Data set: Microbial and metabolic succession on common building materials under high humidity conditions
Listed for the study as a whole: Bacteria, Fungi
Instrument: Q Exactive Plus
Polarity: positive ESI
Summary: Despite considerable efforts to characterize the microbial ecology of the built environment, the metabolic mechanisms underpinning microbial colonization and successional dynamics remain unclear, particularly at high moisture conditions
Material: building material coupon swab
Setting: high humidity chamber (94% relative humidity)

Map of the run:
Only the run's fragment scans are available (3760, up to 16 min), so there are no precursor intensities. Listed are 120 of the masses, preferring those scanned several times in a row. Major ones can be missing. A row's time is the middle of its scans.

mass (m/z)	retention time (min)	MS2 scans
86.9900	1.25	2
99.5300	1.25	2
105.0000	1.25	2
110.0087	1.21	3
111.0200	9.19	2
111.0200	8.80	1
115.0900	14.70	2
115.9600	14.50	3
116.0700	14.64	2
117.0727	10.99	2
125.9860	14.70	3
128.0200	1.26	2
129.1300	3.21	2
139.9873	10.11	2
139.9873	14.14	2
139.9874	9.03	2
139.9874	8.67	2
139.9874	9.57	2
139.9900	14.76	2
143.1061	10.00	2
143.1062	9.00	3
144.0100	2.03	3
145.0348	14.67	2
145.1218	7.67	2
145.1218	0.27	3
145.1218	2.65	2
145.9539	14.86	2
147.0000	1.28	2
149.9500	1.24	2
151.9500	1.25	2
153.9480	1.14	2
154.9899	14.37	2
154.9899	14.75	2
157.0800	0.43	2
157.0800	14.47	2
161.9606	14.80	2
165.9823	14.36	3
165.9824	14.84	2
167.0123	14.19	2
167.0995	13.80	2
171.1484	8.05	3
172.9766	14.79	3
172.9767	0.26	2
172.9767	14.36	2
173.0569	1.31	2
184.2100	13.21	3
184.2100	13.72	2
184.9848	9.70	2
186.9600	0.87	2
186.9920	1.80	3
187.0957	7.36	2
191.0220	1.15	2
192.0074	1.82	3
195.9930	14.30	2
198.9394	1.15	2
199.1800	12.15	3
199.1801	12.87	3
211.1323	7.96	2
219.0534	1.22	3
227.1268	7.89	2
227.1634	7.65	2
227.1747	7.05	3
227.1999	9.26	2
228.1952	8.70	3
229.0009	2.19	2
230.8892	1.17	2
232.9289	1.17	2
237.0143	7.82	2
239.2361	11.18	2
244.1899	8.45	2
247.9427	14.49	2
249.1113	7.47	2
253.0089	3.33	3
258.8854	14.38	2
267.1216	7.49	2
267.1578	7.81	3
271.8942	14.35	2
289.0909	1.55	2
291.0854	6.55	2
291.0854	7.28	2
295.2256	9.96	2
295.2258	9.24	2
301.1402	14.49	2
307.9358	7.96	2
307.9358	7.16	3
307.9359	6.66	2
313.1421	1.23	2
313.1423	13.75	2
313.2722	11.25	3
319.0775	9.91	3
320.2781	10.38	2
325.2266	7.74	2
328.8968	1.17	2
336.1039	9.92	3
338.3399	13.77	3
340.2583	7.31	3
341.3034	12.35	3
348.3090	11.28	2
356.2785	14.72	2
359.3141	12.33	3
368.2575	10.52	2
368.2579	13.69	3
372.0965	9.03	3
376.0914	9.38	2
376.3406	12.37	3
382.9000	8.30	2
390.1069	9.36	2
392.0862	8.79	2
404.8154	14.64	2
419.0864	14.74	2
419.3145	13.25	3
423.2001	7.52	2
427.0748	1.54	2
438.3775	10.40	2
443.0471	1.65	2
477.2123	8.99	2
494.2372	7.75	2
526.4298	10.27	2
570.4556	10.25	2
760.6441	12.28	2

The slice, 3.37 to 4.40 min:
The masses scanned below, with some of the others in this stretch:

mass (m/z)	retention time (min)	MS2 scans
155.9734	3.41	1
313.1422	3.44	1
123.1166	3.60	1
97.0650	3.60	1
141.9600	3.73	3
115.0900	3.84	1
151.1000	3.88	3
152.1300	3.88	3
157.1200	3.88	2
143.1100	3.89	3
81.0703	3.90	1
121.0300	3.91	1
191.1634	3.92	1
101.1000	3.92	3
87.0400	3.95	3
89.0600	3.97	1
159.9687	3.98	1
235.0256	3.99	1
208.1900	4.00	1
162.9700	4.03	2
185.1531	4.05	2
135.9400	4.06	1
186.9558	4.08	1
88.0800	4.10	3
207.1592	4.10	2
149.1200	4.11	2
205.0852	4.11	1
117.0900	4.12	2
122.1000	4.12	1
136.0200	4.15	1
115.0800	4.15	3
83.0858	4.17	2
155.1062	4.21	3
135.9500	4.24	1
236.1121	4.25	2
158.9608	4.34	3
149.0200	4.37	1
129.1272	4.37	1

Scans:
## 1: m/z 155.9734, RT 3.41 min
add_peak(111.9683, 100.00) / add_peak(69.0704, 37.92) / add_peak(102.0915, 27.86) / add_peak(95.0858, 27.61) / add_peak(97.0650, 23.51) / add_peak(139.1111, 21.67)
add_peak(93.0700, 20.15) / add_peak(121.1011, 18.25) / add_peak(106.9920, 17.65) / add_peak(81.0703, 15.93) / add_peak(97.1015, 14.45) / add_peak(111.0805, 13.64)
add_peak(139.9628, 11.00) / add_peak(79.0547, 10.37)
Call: Not annotated.

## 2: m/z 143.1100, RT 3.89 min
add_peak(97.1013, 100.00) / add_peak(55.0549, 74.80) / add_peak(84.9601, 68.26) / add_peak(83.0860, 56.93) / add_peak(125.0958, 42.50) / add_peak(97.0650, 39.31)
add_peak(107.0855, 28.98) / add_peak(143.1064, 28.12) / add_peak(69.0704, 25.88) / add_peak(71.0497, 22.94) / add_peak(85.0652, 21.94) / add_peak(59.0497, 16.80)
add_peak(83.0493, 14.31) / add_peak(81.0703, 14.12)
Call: No annotation.

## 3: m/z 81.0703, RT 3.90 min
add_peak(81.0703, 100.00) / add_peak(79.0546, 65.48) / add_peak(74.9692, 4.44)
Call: Composition C6H9+; not identified further. A better scan would help confirm this.

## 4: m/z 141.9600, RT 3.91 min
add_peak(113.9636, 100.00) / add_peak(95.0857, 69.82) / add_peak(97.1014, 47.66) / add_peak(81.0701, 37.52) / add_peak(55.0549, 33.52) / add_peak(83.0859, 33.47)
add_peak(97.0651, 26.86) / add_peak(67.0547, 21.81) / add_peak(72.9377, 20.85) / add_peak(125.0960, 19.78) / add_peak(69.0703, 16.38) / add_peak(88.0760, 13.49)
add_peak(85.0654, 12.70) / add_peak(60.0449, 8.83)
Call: Not annotated.

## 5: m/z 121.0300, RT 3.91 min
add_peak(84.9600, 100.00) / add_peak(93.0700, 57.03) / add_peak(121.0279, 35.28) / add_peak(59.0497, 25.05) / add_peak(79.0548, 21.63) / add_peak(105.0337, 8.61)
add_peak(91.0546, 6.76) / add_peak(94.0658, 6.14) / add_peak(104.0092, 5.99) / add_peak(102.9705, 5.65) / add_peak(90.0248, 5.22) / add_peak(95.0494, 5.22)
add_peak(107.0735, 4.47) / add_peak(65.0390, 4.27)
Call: Tentative composition C7H5O2+. Some main peaks are unassigned, so the spectrum may be mixed.

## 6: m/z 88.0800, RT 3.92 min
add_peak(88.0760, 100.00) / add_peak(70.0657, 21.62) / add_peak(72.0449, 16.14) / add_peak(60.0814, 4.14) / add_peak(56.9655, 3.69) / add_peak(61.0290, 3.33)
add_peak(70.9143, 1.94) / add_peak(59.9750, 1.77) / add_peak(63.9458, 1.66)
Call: No confident match or formula.

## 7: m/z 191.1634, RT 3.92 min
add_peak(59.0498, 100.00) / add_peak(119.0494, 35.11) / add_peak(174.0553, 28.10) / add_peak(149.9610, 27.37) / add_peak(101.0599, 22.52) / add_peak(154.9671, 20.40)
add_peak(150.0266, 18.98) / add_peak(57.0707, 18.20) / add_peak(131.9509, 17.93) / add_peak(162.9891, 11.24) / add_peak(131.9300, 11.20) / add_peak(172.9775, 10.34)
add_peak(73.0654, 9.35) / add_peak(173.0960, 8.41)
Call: Likely formula C10H22O3 ([M+H]+, ion C10H23O3+). Some main peaks are unassigned, so the spectrum may be mixed.

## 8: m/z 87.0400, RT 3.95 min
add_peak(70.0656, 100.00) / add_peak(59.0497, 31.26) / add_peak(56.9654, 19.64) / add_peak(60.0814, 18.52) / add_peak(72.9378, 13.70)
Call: Not annotated.

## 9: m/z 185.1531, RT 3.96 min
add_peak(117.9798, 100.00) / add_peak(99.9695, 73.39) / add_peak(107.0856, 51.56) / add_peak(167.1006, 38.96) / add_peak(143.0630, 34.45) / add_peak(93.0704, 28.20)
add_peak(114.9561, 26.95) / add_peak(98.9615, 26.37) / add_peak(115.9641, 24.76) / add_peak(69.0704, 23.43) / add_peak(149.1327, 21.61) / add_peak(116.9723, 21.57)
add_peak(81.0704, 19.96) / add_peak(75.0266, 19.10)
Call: Likely formula C11H20O2 ([M+H]+, ion C11H21O2+). Some main peaks are unassigned, so the spectrum may be mixed.

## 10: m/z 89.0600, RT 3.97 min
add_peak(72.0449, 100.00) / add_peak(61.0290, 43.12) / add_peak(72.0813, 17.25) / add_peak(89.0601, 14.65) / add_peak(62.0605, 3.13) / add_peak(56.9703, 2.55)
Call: Tentative composition C4H9O2+. A better scan would help confirm this. Some main peaks are unassigned, so the spectrum may be mixed.

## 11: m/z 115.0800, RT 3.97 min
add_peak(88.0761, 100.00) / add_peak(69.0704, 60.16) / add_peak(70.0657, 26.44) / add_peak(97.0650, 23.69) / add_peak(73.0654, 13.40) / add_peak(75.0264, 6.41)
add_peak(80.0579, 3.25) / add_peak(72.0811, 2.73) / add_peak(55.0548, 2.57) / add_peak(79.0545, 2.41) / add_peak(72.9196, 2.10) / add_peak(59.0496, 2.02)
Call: Unassigned.

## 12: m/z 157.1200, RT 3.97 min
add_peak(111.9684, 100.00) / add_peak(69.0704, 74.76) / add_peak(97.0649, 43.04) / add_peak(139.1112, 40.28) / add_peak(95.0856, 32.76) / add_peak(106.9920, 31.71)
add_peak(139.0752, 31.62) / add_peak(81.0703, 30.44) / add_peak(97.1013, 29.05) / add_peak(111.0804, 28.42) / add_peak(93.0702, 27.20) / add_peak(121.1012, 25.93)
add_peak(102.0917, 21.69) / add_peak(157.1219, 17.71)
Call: Composition C9H17O2+; not identified further.
Fragment ions:
  157.1219 C9H17O2+ precursor
  139.1112 C9H15O+ loss of H2O
  121.1012 C9H13+ loss of 2 H2O
  111.0804 C7H11O+ loss of C2H6O
  97.1013 C7H13+ loss of C2H4O2
  97.0649 C6H9O+ loss of C3H8O
  95.0856 C7H11+ loss of C2H6O2
  93.0702 C7H9+
  81.0703 C6H9+ loss of C3H8O2
  69.0704 C5H9+ loss of C4H8O2

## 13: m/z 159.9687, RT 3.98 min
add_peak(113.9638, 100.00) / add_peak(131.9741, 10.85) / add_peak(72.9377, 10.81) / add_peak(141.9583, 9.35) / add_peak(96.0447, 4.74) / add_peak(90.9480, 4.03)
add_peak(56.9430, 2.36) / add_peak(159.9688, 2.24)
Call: Likely inorganic or metal-containing ion.

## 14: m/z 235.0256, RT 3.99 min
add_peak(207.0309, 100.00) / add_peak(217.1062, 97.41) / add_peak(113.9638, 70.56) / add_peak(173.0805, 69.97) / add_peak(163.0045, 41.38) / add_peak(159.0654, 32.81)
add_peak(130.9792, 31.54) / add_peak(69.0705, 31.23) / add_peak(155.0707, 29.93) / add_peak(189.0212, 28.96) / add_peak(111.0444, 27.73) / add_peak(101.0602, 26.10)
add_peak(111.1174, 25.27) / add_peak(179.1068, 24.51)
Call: Reads as iron adduct ion (FeC7H15O5+).

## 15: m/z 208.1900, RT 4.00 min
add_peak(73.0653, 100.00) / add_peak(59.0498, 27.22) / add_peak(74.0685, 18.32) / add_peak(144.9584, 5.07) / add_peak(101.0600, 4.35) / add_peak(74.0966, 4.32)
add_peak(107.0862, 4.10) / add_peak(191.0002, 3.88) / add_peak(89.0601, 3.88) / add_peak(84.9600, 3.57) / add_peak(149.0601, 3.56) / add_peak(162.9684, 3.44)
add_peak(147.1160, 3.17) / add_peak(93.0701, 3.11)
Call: Likely formula C10H22O3 ([M+NH4]+, ion C10H26NO3+).
Fragment ions:
  107.0862 C8H11+
  101.0600 C5H9O2+
  73.0653 C4H9O+
  59.0498 C3H7O+

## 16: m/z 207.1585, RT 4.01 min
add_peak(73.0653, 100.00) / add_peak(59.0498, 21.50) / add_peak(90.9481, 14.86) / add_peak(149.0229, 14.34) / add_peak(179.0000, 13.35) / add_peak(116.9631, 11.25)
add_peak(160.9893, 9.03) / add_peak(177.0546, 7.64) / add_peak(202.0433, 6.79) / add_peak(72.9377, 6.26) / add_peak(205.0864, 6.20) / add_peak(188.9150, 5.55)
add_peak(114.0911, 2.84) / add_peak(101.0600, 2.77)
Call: Likely formula C10H22O4 ([M+H]+, ion C10H23O4+). Likely class: Organooxygen compounds. A better scan would help confirm this.
Structure candidates for C10H22O4 [M+H]+, most likely first:
  COCC(C)OCC(C)OCC(C)O, p=38%
  2-[2-(2-methoxypropoxy)propoxy]propan-1-ol, COC(C)COC(C)COC(C)CO, p=7%
  1-[2-(2-methoxypropoxy)propoxy]propan-2-ol, COC(C)COC(C)COCC(C)O, p=3%
  1-[2-(1-methoxypropan-2-yloxy)propoxy]propan-2-ol, COCC(C)OC(C)COCC(C)O, p=3%
  1-[1-(2-methoxypropoxy)propan-2-yloxy]propan-2-ol, COC(C)COCC(C)OCC(C)O, p=3%
  other, p=46%
Fragment ions:
  73.0653 C4H9O+
  59.0498 C3H7O+

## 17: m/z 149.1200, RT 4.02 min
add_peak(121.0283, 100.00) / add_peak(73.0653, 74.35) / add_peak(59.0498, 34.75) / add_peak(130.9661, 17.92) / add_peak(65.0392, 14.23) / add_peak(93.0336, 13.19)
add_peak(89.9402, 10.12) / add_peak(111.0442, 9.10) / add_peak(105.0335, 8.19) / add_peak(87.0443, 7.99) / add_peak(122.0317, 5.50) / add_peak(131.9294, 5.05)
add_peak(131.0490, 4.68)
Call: Unassigned.

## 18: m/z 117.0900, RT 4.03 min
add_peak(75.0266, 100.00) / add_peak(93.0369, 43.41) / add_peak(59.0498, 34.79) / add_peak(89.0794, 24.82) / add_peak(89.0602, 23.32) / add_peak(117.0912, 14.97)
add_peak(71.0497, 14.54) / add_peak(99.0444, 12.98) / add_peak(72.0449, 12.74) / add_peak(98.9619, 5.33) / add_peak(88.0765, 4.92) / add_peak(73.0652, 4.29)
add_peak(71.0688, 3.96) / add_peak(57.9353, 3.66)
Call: Likely formula C6H12O2 ([M+H]+, ion C6H13O2+). Some main peaks are unassigned, so the spectrum may be mixed.

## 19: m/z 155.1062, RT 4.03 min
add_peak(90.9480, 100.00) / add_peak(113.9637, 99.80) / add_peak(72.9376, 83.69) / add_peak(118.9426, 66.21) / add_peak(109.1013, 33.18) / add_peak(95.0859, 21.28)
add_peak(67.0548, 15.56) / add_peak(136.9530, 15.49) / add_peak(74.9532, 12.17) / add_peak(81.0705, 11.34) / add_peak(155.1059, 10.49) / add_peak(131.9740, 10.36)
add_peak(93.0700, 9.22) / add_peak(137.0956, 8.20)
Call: Likely formula C9H14O2 ([M+H]+, ion C9H15O2+). Some main peaks are unassigned, so the spectrum may be mixed.

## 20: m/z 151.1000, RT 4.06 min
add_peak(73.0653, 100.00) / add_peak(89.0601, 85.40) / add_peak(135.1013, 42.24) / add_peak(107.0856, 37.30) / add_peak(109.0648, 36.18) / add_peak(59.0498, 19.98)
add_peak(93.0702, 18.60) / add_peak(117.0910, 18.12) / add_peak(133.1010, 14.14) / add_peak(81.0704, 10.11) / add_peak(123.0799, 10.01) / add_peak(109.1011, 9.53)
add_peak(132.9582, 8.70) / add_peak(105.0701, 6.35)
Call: Low-mass fragments fit 109.1011 C8H13+, 107.0856 C8H11+, 105.0701 C8H9+, 93.0702 C7H9+, 81.0704 C6H9+.

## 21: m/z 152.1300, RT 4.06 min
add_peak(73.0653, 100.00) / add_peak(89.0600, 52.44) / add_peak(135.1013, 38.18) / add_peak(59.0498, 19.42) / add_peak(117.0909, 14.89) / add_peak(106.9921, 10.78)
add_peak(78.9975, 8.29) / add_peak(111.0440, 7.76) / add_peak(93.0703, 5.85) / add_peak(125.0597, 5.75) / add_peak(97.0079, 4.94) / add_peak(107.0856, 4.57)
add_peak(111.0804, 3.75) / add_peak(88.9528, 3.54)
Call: Low-mass fragments fit 93.0703 C7H9+.

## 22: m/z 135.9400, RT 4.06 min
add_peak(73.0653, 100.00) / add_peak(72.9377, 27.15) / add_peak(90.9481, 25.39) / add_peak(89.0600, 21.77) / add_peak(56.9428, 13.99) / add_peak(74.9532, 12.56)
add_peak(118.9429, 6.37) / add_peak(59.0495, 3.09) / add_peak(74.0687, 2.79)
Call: No confident match or formula.

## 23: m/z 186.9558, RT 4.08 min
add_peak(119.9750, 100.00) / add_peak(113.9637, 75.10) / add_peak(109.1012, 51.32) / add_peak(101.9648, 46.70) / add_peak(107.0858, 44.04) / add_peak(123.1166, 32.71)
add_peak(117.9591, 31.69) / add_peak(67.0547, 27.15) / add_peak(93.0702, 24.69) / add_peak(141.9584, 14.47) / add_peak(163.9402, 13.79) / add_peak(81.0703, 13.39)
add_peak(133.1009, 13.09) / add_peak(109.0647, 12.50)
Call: Likely inorganic or metal-containing ion.

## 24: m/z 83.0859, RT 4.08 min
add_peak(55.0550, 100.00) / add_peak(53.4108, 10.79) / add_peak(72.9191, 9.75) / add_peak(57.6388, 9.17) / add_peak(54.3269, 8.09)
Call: Likely formula C6H12O ([M+H-H2O]+, ion C6H11+). A better scan would help confirm this.
Structure candidates for C6H12O [M+H-H2O]+, most likely first:
  2-HEXEN-1-OL, CCCC=CCO, p=19%
  Cyclohexanol, OC1CCCCC1, p=6%
  1-hexen-3-ol, C=CC(O)CCC, p=5%
  other, p=70%
Fragment ions:
  55.0550 C4H7+ loss of C2H4

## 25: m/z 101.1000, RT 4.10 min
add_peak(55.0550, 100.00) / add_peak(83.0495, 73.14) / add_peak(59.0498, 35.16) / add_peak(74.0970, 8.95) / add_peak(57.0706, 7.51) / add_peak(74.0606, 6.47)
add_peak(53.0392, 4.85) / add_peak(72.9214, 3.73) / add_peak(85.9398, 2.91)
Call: Not annotated.

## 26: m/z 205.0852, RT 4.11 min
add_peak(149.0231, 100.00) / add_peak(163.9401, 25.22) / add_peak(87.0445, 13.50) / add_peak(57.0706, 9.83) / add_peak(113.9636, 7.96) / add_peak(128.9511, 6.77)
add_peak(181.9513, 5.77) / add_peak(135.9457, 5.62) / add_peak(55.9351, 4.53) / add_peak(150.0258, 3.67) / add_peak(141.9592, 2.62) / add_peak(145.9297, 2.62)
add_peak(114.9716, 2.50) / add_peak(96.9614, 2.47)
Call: Composition C12H13O3+; not identified further. A better scan would help confirm this.
Structure candidates for C12H14O4 [M+H-H2O]+, most likely first:
  Monobutyl phthalate, CCCCOC(=O)c1ccccc1C(=O)O, p=38%
  Diethyl phthalate, CCOC(=O)c1ccccc1C(=O)OCC, p=9%
  other, p=53%
Fragment ions:
  149.0231 C8H5O3+ loss of C4H8
  87.0445 C4H7O2+
  57.0706 C4H9+

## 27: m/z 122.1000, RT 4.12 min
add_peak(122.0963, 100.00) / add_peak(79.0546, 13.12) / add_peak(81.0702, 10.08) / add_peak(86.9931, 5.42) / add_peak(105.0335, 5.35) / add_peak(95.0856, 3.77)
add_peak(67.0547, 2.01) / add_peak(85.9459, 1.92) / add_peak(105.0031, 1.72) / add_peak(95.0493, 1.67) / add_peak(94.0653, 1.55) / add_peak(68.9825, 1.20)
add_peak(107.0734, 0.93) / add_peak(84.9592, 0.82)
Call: Unassigned.

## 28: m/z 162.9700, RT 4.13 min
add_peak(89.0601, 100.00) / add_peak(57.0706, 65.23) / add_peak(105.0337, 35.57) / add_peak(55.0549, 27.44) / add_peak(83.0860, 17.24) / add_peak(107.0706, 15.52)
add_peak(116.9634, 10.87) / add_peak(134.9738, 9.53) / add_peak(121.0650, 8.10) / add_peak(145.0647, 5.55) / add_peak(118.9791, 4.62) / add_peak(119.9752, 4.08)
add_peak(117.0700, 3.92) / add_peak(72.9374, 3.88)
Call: Unassigned.

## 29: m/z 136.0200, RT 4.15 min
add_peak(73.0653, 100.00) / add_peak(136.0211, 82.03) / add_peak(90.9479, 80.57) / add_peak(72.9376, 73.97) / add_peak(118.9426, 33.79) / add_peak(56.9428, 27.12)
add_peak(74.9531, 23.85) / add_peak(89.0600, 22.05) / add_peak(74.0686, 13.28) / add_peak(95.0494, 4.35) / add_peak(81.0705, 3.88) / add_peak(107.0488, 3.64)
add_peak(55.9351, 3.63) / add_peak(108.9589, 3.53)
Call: Unassigned.

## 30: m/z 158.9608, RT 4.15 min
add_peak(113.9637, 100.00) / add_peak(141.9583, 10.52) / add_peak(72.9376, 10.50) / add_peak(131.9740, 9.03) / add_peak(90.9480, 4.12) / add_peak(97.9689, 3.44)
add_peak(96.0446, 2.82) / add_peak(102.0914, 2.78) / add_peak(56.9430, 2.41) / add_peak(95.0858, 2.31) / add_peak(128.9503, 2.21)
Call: Likely inorganic or metal-containing ion.

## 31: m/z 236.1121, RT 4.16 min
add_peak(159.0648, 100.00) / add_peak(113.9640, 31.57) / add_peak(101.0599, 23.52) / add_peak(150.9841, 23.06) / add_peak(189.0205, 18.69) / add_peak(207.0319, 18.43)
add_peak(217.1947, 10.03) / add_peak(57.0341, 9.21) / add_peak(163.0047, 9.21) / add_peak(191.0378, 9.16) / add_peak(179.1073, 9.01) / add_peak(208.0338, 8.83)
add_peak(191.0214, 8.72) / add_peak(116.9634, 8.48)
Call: [M+NH4]+ of C9H14O6; best candidate, uncertain: triacetin, CC(=O)OCC(COC(C)=O)OC(C)=O.
Structure candidates for C9H14O6 [M+NH4]+, most likely first:
  triacetin, CC(=O)OCC(COC(C)=O)OC(C)=O, p=56%
  1,1-diacetyloxypropan-2-yl acetate, CC(=O)OC(C)C(OC(C)=O)OC(C)=O, p=8%
  other, p=36%
Fragment ions:
  159.0648 C7H11O4+ loss of C2H7NO2
  101.0599 C5H9O2+
  57.0341 C3H5O+

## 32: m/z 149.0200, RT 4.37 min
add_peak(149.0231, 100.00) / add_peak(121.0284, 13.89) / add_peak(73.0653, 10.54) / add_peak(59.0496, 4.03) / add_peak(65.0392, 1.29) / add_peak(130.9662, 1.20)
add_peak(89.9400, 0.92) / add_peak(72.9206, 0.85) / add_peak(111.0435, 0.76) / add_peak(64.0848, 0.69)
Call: Composition C8H5O3+; not identified further.

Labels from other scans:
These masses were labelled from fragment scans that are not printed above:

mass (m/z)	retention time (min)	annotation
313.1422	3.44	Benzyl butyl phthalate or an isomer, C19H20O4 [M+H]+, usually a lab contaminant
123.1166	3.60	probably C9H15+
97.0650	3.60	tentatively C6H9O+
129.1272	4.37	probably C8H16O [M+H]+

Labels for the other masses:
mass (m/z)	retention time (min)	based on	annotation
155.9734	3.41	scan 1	unlabelled
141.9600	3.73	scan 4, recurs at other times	unlabelled (perhaps background, or a peak's tail)
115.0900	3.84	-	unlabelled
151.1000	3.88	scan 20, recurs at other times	unlabelled (perhaps background, or a peak's tail)
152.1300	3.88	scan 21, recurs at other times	unlabelled (perhaps background, or a peak's tail)
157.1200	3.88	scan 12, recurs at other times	C9H17O2+ (perhaps background, or a peak's tail)
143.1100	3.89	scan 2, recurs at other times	unlabelled (perhaps background, or a peak's tail)
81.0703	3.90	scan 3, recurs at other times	probably C6H9+ (perhaps background, or a peak's tail)
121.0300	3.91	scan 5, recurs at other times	tentatively C7H5O2+ (the spectrum may be mixed) (perhaps background, or a peak's tail)
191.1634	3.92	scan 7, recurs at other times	probably C10H22O3 [M+H]+ (the spectrum may be mixed) (perhaps background, or a peak's tail)
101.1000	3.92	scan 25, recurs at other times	unlabelled (perhaps background, or a peak's tail)
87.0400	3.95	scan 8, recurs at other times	unlabelled (perhaps background, or a peak's tail)
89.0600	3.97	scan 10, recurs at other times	tentatively C4H9O2+ (the spectrum may be mixed) (perhaps background, or a peak's tail)
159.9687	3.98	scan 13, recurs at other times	probably an inorganic or metal-containing ion (perhaps background, or a peak's tail)
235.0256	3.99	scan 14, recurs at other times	probably an iron adduct ion (perhaps background, or a peak's tail)
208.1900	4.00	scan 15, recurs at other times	probably C10H22O3 [M+NH4]+ (perhaps background, or a peak's tail)
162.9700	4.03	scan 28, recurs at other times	unlabelled (perhaps background, or a peak's tail)
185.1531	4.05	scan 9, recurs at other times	probably C11H20O2 [M+H]+ (the spectrum may be mixed) (perhaps background, or a peak's tail)
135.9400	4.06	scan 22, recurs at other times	unlabelled (perhaps background, or a peak's tail)
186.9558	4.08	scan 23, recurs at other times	probably an inorganic or metal-containing ion (perhaps background, or a peak's tail)
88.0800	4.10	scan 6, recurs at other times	unlabelled (perhaps background, or a peak's tail)
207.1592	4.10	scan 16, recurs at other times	probably C10H22O4 [M+H]+ (perhaps background, or a peak's tail)
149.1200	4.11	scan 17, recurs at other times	unlabelled (perhaps background, or a peak's tail)
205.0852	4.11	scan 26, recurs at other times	probably C12H13O3+ (perhaps background, or a peak's tail)
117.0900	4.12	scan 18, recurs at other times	probably C6H12O2 [M+H]+ (the spectrum may be mixed) (perhaps background, or a peak's tail)
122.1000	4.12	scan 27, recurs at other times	unlabelled (perhaps background, or a peak's tail)
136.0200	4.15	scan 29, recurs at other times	unlabelled (perhaps background, or a peak's tail)
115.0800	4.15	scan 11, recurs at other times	unlabelled (perhaps background, or a peak's tail)
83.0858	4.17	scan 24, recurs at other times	probably C6H12O [M+H-H2O]+ (perhaps background, or a peak's tail)
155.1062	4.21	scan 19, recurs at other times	probably C9H14O2 [M+H]+ (the spectrum may be mixed) (perhaps background, or a peak's tail)
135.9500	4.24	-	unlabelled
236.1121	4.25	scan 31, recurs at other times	tentatively triacetin, C9H14O6 [M+NH4]+ (perhaps background, or a peak's tail)
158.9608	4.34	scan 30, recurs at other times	probably an inorganic or metal-containing ion (perhaps background, or a peak's tail)
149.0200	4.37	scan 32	probably C8H5O3+